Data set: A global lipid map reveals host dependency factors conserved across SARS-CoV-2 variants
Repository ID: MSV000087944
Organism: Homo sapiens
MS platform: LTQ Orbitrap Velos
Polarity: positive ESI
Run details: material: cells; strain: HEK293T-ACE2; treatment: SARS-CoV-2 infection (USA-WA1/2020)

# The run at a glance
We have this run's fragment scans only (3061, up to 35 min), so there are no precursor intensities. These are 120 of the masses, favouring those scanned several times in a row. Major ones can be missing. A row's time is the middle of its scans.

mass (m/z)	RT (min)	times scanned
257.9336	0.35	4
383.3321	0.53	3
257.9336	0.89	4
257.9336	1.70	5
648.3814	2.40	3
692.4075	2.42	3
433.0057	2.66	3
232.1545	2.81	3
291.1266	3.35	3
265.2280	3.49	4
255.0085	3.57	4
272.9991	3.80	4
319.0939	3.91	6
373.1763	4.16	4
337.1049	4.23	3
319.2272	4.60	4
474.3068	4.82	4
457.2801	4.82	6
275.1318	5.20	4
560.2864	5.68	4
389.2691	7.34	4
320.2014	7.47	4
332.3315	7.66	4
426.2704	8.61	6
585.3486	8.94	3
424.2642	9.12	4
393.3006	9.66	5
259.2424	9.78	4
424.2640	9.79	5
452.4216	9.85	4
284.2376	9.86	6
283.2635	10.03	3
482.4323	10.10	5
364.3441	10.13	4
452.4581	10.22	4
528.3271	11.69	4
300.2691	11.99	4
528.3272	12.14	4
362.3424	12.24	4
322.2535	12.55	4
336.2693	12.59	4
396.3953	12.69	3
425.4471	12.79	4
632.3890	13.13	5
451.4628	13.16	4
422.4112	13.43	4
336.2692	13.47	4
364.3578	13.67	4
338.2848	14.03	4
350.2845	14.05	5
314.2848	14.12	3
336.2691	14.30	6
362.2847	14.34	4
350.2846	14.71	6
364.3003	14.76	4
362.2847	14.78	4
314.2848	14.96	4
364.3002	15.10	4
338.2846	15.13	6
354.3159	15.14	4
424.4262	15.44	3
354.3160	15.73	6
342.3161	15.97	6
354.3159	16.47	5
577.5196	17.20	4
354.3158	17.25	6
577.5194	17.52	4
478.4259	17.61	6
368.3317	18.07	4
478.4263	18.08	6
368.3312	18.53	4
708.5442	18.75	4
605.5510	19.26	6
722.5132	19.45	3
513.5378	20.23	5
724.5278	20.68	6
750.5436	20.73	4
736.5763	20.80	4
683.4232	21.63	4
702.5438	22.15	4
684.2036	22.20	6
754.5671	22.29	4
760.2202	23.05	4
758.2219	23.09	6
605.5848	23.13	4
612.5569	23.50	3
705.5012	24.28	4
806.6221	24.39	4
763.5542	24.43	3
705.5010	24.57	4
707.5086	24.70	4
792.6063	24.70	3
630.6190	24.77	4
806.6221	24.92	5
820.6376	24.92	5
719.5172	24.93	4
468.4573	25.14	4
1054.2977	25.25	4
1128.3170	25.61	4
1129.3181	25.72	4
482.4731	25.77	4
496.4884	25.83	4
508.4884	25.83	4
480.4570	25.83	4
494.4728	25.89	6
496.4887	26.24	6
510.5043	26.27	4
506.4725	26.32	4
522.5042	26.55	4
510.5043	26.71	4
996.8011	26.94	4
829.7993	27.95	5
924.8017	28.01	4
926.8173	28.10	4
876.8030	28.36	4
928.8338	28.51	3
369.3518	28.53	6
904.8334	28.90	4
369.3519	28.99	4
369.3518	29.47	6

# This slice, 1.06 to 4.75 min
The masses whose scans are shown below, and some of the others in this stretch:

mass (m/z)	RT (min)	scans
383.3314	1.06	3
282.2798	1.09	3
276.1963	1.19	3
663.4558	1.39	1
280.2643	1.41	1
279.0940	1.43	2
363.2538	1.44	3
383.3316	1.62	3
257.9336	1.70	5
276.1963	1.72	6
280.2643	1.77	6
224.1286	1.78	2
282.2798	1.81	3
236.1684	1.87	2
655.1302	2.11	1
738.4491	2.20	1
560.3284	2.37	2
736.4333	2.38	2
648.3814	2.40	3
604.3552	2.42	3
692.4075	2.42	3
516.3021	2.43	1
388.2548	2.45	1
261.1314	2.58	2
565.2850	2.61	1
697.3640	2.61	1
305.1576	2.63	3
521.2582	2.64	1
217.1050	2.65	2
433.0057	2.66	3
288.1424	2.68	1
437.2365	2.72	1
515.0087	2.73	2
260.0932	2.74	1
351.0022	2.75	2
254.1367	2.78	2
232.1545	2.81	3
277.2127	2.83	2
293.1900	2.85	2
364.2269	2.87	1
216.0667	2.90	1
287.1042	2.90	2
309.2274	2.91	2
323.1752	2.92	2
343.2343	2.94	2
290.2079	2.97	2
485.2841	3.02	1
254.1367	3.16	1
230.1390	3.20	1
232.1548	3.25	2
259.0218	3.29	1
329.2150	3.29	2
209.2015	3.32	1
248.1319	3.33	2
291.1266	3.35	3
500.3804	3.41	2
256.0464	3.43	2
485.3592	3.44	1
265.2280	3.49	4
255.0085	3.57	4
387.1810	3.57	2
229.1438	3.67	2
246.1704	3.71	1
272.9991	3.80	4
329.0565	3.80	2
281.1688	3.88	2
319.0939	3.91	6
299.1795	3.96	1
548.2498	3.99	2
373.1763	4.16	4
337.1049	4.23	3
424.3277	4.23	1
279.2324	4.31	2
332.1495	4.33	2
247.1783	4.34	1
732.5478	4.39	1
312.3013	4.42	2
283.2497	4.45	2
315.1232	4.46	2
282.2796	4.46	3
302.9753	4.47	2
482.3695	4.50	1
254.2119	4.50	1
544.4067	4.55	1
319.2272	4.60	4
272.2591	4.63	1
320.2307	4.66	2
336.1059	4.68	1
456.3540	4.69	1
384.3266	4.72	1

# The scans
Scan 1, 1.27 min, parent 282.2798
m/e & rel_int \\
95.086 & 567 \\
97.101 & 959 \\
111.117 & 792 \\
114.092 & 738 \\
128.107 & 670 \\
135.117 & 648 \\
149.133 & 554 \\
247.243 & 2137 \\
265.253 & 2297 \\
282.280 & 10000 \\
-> [M+H]+ of FA 18:1 amide, C18H35NO; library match, given at the level the spectrum supports. The chain is known only by its carbons and double bonds.
Peak assignments:
282.280 = precursor
265.253 = C18H33O+ (loss of NH3)
247.243 = C18H31+ (loss of H2O + NH3)
149.133 = C11H17+
135.117 = C10H15+
128.107 = C7H14NO+
114.092 = C6H12NO+
111.117 = C8H15+
97.101 = C7H13+
95.086 = C7H11+

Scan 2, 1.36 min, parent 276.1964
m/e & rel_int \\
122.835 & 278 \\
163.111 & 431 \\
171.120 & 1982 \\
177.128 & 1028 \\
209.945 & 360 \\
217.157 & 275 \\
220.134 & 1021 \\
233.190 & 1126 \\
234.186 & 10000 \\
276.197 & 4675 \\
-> Composition C17H26NO2+; not identified further.
Peak assignments:
276.197 = precursor
234.186 = C15H24NO+ (loss of C2H2O)
233.190 = C16H25O+ (loss of HNCO)
220.134 = C13H18NO2+ (loss of C4H8)
177.128 = C12H17O+ (loss of C5H9NO)

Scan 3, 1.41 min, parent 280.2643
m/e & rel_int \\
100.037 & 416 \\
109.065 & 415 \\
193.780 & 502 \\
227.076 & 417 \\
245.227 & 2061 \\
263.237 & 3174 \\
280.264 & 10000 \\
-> Composition C18H34NO+; not identified further.
Peak assignments:
280.264 = precursor
263.237 = C18H31O+ (loss of NH3)
245.227 = C18H29+ (loss of H2O + NH3)
109.065 = C7H9O+

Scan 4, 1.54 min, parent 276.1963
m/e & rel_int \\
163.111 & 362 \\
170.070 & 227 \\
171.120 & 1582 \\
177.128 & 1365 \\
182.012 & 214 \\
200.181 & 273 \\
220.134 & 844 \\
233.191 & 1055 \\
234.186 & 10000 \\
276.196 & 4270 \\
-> Composition C17H26NO2+; not identified further.
Peak assignments:
276.196 = precursor
234.186 = C15H24NO+ (loss of C2H2O)
233.191 = C16H25O+ (loss of HNCO)
220.134 = C13H18NO2+ (loss of C4H8)
177.128 = C12H17O+ (loss of C5H9NO)

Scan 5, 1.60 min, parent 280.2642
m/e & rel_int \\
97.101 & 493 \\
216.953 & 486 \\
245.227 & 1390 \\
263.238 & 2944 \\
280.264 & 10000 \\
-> Composition C18H34NO+; not identified further.
Peak assignments:
280.264 = precursor
263.238 = C18H31O+ (loss of NH3)
245.227 = C18H29+ (loss of H2O + NH3)
97.101 = C7H13+

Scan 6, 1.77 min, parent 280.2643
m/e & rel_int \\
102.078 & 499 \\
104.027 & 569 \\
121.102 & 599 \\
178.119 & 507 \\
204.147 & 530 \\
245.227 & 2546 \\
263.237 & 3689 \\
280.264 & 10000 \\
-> Composition C18H34NO+; not identified further.
Peak assignments:
280.264 = precursor
263.237 = C18H31O+ (loss of NH3)
245.227 = C18H29+ (loss of H2O + NH3)
121.102 = C9H13+

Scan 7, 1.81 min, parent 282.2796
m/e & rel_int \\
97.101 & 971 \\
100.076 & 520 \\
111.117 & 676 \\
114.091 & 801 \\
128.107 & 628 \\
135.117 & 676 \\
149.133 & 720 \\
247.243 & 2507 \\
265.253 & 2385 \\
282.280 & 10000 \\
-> C18H35NO, seen as [M+H]+: FA 18:1 amide. The chain is known only by its carbons and double bonds.
Peak assignments:
282.280 = precursor
265.253 = C18H33O+ (loss of NH3)
247.243 = C18H31+ (loss of H2O + NH3)
149.133 = C11H17+
135.117 = C10H15+
128.107 = C7H14NO+
114.091 = C6H12NO+
111.117 = C8H15+
100.076 = C5H10NO+
97.101 = C7H13+

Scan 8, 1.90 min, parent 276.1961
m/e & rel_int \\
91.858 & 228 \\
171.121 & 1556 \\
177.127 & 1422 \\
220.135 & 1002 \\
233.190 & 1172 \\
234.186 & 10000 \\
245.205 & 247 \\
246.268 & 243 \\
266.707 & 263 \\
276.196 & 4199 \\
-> Composition C17H26NO2+; not identified further.
Peak assignments:
276.196 = precursor
234.186 = C15H24NO+ (loss of C2H2O)
233.190 = C16H25O+ (loss of HNCO)
177.127 = C12H17O+ (loss of C5H9NO)

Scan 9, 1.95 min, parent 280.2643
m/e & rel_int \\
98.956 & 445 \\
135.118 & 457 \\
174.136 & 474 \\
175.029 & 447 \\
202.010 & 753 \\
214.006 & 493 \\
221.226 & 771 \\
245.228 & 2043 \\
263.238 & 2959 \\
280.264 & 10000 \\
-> Composition C18H34NO+; not identified further.
Peak assignments:
280.264 = precursor
263.238 = C18H31O+ (loss of NH3)
245.228 = C18H29+ (loss of H2O + NH3)
221.226 = C16H29+ (loss of C2H5NO)
135.118 = C10H15+

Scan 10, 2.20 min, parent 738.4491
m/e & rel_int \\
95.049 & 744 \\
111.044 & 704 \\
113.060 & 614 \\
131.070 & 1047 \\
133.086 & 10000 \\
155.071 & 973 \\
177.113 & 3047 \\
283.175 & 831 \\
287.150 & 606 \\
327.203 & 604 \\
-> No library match. Candidate ion formulas, none certain: C32H68NO17+ 0.29. Low-mass fragments fit 155.071 C8H11O3+, 133.086 C6H13O3+, 131.070 C6H11O3+, 113.060 C6H9O2+, 111.044 C6H7O2+, 95.049 C6H7O+.

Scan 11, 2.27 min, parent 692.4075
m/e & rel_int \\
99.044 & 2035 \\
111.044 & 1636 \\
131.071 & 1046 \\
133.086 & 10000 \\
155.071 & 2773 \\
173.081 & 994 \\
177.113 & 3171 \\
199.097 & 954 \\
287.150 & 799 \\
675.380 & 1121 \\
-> Best ion formula, uncertain: C30H62NO16+.
Peak assignments:
675.380 = C30H59O16+ (loss of NH3)
287.150 = C14H23O6+
199.097 = C10H15O4+
177.113 = C8H17O4+
173.081 = C8H13O4+
155.071 = C8H11O3+
133.086 = C6H13O3+
131.071 = C6H11O3+
111.044 = C6H7O2+
99.044 = C5H7O2+

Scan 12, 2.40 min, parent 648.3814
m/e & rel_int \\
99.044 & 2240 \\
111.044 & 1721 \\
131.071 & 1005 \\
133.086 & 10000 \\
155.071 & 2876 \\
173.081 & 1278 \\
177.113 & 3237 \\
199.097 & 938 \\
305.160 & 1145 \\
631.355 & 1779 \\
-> C28H58NO15+; most likely C28H54O15 as [M+NH4]+. No structure assigned.
Peak assignments:
631.355 = C28H55O15+ (loss of NH3)
305.160 = C14H25O7+
199.097 = C10H15O4+
177.113 = C8H17O4+
173.081 = C8H13O4+
155.071 = C8H11O3+
133.086 = C6H13O3+
131.071 = C6H11O3+
111.044 = C6H7O2+
99.044 = C5H7O2+

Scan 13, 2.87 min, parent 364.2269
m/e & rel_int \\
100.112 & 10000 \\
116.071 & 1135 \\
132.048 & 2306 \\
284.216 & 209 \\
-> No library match. Candidate ion formulas, none certain: C24H30NO2+ 0.37; C16H34N3O4S+ 0.12. Low-mass fragments fit 116.071 C5H10NO2+, 100.112 C6H14N+.

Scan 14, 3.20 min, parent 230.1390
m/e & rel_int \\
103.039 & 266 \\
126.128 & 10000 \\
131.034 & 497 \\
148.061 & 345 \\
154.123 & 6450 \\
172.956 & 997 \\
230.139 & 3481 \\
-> Composition C11H20NO4+; not identified further.
Peak assignments:
230.139 = precursor
154.123 = C9H16NO+ (loss of C2H4O3)
131.034 = C5H7O4+ (loss of C6H13N)
126.128 = C8H16N+

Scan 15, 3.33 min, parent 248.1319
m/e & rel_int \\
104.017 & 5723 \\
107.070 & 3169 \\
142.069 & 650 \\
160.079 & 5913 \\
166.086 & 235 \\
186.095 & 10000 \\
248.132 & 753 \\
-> C11H22NO3S+; most likely C11H21NO3S as [M+H]+. No structure assigned.
Candidates for C11H21NO3S [M+H]+, with the chance of each:
0.21 OCCOCCOC(=S)NC1CCCCC1 (in silico)
0.79 other
Peak assignments:
248.132 = precursor
186.095 = C9H16NOS+ (loss of C2H6O2)
160.079 = C7H14NOS+ (loss of C4H8O2)
142.069 = C7H12NS+
107.070 = C4H11O3+
104.017 = C3H6NOS+

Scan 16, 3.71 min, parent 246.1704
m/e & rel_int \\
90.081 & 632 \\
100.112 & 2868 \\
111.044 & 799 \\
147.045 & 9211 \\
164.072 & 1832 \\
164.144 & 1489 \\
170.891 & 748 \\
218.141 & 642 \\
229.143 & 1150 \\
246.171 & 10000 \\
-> Best ion formula, uncertain: C12H24NO4+.

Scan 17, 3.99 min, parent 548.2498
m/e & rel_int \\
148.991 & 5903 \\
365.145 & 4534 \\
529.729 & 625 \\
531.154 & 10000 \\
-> Composition C28H38NO10+; not identified further. A better scan would help confirm this. Some main peaks are unassigned, so the spectrum may be mixed.

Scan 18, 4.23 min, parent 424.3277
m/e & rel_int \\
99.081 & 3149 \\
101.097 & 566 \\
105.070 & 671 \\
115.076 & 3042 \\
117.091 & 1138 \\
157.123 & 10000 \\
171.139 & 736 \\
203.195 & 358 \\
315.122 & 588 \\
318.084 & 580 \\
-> [M+NH4]+ of C21H42O7; best candidate, uncertain: C=CCOCC(C)OCC(C)OCC(C)OCC(C)OCC(C)OCC(C)O.
Candidates for C21H42O7 [M+NH4]+, with the chance of each:
0.59 C=CCOCC(C)OCC(C)OCC(C)OCC(C)OCC(C)OCC(C)O
0.41 other
Peak assignments:
171.139 = C10H19O2+
157.123 = C9H17O2+
117.091 = C6H13O2+
115.076 = C6H11O2+
105.070 = C8H9+
101.097 = C6H13O+
99.081 = C6H11O+

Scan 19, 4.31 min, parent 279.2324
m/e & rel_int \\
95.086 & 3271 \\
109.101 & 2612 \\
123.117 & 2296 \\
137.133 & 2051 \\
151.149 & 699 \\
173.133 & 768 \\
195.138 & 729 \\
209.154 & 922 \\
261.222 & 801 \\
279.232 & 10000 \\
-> Composition C18H31O2+; not identified further.
Peak assignments:
279.232 = precursor
261.222 = C18H29O+ (loss of H2O)
209.154 = C13H21O2+ (loss of C5H10)
195.138 = C12H19O2+ (loss of C6H12)
151.149 = C11H19+
137.133 = C10H17+
123.117 = C9H15+
109.101 = C8H13+
95.086 = C7H11+

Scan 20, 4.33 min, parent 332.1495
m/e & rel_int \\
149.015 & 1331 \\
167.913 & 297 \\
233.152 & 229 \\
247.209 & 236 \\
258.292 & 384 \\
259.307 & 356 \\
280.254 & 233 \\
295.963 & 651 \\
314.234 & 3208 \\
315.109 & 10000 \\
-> Best ion formula, uncertain: C18H22NO5+. A better scan would help confirm this.

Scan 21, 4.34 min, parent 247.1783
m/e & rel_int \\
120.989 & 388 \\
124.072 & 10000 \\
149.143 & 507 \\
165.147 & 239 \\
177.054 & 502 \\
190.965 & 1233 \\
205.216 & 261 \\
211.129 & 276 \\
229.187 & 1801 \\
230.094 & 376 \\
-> Best ion formula, uncertain: C13H24N2NaO+. Another ion of the same compound would help confirm this. Some main peaks are unassigned, so the spectrum may be mixed.

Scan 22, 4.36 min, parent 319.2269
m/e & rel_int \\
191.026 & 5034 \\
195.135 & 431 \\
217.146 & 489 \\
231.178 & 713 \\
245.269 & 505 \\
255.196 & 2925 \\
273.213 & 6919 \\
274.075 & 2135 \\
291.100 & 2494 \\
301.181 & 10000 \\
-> Best ion formula, uncertain: C20H31O3+. Some main peaks are unassigned, so the spectrum may be mixed.

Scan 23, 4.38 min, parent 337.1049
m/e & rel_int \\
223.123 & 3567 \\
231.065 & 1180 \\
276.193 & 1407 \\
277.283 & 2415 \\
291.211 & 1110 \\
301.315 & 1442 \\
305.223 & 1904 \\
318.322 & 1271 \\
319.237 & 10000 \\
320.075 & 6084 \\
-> Best ion formula, uncertain: C18H18NaO5+. Another ion of the same compound would help confirm this. Some main peaks are unassigned, so the spectrum may be mixed.

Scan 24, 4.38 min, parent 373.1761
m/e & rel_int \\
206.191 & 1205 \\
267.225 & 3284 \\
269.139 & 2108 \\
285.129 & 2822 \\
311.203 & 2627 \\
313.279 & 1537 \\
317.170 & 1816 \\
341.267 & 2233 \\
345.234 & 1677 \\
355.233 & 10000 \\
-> Best ion formula, uncertain: C20H25N2O5+. A better scan would help confirm this. Some main peaks are unassigned, so the spectrum may be mixed.

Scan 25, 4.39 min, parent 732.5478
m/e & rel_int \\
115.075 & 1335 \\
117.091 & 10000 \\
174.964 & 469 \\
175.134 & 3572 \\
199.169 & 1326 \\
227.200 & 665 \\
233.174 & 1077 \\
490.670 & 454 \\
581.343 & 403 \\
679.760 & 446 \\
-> [M+NH4]+ of C36H74O13; best candidate, uncertain: PPG (12), CC(O)COC(C)COC(C)COC(C)COC(C)COC(C)COC(C)COC(C)COC(C)COC(C)COC(C)COC(C)CO.
Candidates for C36H74O13 [M+NH4]+, with the chance of each:
0.65 PPG (12), CC(O)COC(C)COC(C)COC(C)COC(C)COC(C)COC(C)COC(C)COC(C)COC(C)COC(C)COC(C)CO
0.35 other
Peak assignments:
199.169 = C12H23O2+
175.134 = C9H19O3+
117.091 = C6H13O2+
115.075 = C6H11O2+

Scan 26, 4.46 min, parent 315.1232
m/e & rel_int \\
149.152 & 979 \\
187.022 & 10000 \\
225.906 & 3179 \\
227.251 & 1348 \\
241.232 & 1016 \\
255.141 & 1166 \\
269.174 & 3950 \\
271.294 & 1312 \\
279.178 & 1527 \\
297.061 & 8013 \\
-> Best ion formula, uncertain: C18H19O5+. A better scan would help confirm this. Some main peaks are unassigned, so the spectrum may be mixed.

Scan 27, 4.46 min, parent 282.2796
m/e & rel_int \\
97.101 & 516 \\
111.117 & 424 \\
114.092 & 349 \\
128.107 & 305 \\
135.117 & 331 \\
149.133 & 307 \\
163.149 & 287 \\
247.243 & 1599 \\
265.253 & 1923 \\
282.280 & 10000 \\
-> Tentatively the lipid FA 18:1 amide (C18H35NO, [M+H]+).
Peak assignments:
282.280 = precursor
265.253 = C18H33O+ (loss of NH3)
247.243 = C18H31+ (loss of H2O + NH3)
149.133 = C11H17+
135.117 = C10H15+
128.107 = C7H14NO+
114.092 = C6H12NO+
111.117 = C8H15+
97.101 = C7H13+

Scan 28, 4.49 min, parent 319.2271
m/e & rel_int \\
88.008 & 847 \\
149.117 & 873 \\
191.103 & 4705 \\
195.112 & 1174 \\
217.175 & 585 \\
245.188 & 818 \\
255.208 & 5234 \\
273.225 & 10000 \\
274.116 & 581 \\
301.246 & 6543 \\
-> Best ion formula, uncertain: C20H31O3+. Some main peaks are unassigned, so the spectrum may be mixed.

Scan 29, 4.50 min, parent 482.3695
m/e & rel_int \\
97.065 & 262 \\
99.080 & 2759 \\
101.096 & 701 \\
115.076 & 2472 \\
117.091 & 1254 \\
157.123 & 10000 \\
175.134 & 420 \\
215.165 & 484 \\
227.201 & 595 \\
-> C24H52NO8+; most likely C24H48O8 as [M+NH4]+. No structure assigned.
Candidates for C24H48O8 [M+NH4]+, with the chance of each:
0.18 C=CCOCC(C)OCC(C)OCC(C)OCC(C)OCC(C)OCC(C)OCC(C)O (in silico)
0.03 C=CCOC(C)COC(C)COC(C)COC(C)COC(C)COC(C)COC(C)CO (in silico)
0.79 other
Peak assignments:
227.201 = C14H27O2+
215.165 = C12H23O3+
175.134 = C9H19O3+
157.123 = C9H17O2+
117.091 = C6H13O2+
115.076 = C6H11O2+
101.096 = C6H13O+
99.080 = C6H11O+

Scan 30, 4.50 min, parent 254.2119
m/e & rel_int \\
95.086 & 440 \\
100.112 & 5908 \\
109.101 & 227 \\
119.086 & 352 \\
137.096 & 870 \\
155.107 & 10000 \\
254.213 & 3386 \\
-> Composition C15H28NO2+; not identified further.
Peak assignments:
254.213 = precursor
155.107 = C9H15O2+ (loss of C6H13N)
137.096 = C9H13O+
100.112 = C6H14N+
95.086 = C7H11+

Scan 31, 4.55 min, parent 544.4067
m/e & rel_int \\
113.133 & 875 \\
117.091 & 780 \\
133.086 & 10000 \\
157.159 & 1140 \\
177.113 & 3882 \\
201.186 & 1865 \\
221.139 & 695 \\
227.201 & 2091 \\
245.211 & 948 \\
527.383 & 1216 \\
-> [M+NH4]+ of C26H54O10; best candidate, uncertain: CCCCCCCCOCCOCCOCCOCCOCCOCCOCCOCCOCCO.
Candidates for C26H54O10 [M+NH4]+, with the chance of each:
0.53 CCCCCCCCOCCOCCOCCOCCOCCOCCOCCOCCOCCO
0.06 CCCCC(CC)COCCOCCOCCOCCOCCOCCOCCOCCOCCO
0.41 other
Peak assignments:
245.211 = C14H29O3+
227.201 = C14H27O2+
221.139 = C10H21O5+
201.186 = C12H25O2+
177.113 = C8H17O4+
157.159 = C10H21O+
133.086 = C6H13O3+
117.091 = C6H13O2+
113.133 = C8H17+

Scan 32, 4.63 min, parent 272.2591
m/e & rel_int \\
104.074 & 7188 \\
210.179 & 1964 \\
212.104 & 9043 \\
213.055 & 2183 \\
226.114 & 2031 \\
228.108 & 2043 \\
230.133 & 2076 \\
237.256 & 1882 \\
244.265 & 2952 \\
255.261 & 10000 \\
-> Best ion formula, uncertain: C16H34NO2+. Some main peaks are unassigned, so the spectrum may be mixed.

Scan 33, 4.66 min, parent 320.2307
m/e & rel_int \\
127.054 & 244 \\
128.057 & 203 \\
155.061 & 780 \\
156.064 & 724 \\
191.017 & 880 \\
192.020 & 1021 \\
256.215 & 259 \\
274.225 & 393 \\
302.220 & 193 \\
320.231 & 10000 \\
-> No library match. No formula scored well. Neutral losses: H2O to 302.220, CH2O2 to 274.225, CH2O2 + H2O to 256.215.

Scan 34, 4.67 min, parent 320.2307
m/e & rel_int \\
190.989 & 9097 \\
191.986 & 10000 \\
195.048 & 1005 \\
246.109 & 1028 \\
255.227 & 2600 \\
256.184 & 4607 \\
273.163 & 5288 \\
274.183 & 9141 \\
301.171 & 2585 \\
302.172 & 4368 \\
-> Best ion formula, uncertain: C20H31O3+. The selected precursor is its M+1 isotope peak.

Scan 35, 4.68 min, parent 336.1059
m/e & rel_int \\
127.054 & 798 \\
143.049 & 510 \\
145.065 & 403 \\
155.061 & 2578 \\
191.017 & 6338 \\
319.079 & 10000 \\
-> C20H18NO2S+; most likely C20H14O2S as [M+NH4]+. No structure assigned. A better scan would help confirm this.
Candidates for C20H14O2S [M+NH4]+, with the chance of each:
0.23 2-naphthalen-2-ylsulfonylnaphthalene, O=S(=O)(c1ccc2ccccc2c1)c1ccc2ccccc2c1
0.04 1-naphthalen-1-ylsulfonylnaphthalene, O=S(=O)(c1cccc2ccccc12)c1cccc2ccccc12
0.03 2-naphthalen-1-ylsulfonylnaphthalene, O=S(=O)(c1ccc2ccccc2c1)c1cccc2ccccc12
0.70 other
Peak assignments:
319.079 = C20H15O2S+ (loss of NH3)
191.017 = C10H7O2S+
145.065 = C10H9O+
143.049 = C10H7O+
127.054 = C10H7+

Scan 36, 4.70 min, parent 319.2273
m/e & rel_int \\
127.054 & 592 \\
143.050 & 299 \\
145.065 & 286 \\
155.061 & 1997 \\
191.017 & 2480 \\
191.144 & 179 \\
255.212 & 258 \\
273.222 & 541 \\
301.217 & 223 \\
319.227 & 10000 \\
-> C20H31O3+; most likely C20H30O3 as [M+H]+. No structure assigned.

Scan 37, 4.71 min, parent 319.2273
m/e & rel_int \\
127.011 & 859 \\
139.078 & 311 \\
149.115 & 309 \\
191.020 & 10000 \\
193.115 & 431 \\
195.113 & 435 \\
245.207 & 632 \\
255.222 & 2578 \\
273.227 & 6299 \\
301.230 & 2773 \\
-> Composition C20H31O3+; not identified further. A better scan would help confirm this. Some main peaks are unassigned, so the spectrum may be mixed.

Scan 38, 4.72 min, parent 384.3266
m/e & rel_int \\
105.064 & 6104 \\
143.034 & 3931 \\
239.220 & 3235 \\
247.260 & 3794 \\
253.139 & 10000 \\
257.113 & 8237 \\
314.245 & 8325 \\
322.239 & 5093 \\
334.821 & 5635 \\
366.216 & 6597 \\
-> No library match. No formula scored well.

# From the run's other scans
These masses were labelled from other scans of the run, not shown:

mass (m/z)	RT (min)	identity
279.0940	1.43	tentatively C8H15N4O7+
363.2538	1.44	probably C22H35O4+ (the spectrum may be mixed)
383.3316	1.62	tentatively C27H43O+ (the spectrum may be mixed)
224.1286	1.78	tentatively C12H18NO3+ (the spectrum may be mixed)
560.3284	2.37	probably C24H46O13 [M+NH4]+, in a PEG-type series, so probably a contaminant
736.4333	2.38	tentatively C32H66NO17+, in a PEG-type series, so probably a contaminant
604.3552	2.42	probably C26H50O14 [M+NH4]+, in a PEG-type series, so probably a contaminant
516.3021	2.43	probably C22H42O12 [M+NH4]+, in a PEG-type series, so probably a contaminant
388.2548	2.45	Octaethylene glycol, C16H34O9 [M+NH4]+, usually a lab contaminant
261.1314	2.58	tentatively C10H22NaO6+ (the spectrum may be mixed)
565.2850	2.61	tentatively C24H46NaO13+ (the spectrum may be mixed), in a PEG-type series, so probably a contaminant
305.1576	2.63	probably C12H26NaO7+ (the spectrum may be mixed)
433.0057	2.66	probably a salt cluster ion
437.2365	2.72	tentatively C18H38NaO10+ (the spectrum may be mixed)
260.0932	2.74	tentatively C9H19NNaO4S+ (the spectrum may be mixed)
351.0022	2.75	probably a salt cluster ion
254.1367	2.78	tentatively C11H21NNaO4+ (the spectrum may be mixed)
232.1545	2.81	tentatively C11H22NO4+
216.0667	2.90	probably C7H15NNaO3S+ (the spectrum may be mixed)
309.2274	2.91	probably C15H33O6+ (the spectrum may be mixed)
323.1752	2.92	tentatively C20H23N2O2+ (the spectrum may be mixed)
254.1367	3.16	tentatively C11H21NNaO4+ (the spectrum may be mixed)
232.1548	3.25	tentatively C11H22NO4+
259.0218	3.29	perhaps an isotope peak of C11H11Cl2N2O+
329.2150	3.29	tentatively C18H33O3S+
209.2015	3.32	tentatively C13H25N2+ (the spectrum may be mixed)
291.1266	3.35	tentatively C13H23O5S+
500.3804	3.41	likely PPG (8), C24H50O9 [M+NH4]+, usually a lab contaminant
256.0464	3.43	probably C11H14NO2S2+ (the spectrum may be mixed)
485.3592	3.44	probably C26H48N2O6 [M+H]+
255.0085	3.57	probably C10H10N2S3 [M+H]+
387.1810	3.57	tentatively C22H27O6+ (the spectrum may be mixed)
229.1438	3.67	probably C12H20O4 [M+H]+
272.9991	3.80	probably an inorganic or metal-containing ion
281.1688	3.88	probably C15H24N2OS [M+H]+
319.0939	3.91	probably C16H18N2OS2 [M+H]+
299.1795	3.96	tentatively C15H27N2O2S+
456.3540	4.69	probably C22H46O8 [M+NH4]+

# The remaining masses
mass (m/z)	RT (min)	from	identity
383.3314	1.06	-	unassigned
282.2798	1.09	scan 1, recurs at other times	putatively FA 18:1 amide, C18H35NO [M+H]+, usually a lab contaminant (perhaps background, or a peak's tail)
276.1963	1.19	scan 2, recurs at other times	C17H26NO2+ (perhaps background, or a peak's tail)
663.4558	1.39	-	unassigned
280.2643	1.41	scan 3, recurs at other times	C18H34NO+ (perhaps background, or a peak's tail)
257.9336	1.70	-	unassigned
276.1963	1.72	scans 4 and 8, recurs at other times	C17H26NO2+ (perhaps background, or a peak's tail)
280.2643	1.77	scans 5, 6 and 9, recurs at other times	C18H34NO+ (perhaps background, or a peak's tail)
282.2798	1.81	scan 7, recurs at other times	putatively FA 18:1 amide, C18H35NO [M+H]+, usually a lab contaminant (perhaps background, or a peak's tail)
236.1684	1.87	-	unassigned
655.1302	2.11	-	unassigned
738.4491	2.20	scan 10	unassigned
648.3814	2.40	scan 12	probably C28H54O15 [M+NH4]+, in a PEG-type series, so probably a contaminant
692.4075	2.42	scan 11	tentatively C30H62NO16+, in a PEG-type series, so probably a contaminant
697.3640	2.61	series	probably a PEG-type polymer or detergent, in a series with steps of C2H4O
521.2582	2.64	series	probably a PEG-type polymer or detergent, in a series with steps of C2H4O
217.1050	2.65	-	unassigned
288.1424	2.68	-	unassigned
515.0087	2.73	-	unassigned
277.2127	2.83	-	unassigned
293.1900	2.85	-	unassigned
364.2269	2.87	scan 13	unassigned
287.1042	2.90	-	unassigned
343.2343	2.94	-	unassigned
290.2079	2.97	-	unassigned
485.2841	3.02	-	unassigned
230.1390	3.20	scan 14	C11H20NO4+
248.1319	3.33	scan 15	probably C11H21NO3S [M+H]+
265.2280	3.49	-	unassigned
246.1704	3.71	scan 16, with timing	probably [M+NH4]+ of the molecule that gives 229.1438 (C12H20O4)
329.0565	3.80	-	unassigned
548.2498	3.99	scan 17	probably C28H38NO10+ (the spectrum may be mixed)
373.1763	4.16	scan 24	tentatively C20H25N2O5+ (the spectrum may be mixed)
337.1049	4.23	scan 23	tentatively C18H18NaO5+ (the spectrum may be mixed)
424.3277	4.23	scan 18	tentatively C=CCOCC(C)OCC(C)OCC(C)OCC(C)OCC(C)OCC(C)O, C21H42O7 [M+NH4]+, usually a lab contaminant
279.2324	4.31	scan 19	C18H31O2+
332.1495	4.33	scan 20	tentatively C18H22NO5+
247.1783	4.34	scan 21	tentatively C13H24N2NaO+ (the spectrum may be mixed)
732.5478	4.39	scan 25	tentatively PPG (12), C36H74O13 [M+NH4]+, usually a lab contaminant
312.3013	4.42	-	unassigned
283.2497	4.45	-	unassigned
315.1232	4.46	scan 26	tentatively C18H19O5+ (the spectrum may be mixed)
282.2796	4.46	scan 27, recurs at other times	tentatively FA 18:1 amide, C18H35NO [M+H]+, usually a lab contaminant (perhaps background, or a peak's tail)
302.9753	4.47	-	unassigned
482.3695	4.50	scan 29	probably C24H48O8 [M+NH4]+
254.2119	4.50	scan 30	C15H28NO2+
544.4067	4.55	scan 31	tentatively CCCCCCCCOCCOCCOCCOCCOCCOCCOCCOCCOCCO, C26H54O10 [M+NH4]+, usually a lab contaminant
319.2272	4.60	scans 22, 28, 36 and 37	probably C20H30O3 [M+H]+
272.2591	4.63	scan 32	tentatively C16H34NO2+ (the spectrum may be mixed)
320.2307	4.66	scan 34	perhaps an isotope peak of C20H31O3+
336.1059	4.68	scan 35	probably C20H14O2S [M+NH4]+
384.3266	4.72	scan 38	unassigned

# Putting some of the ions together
- At 3.67 min, 2 masses probably come from one molecule, C12H20O4: 229.1438 [M+H]+ and 246.1704 [M+NH4]+.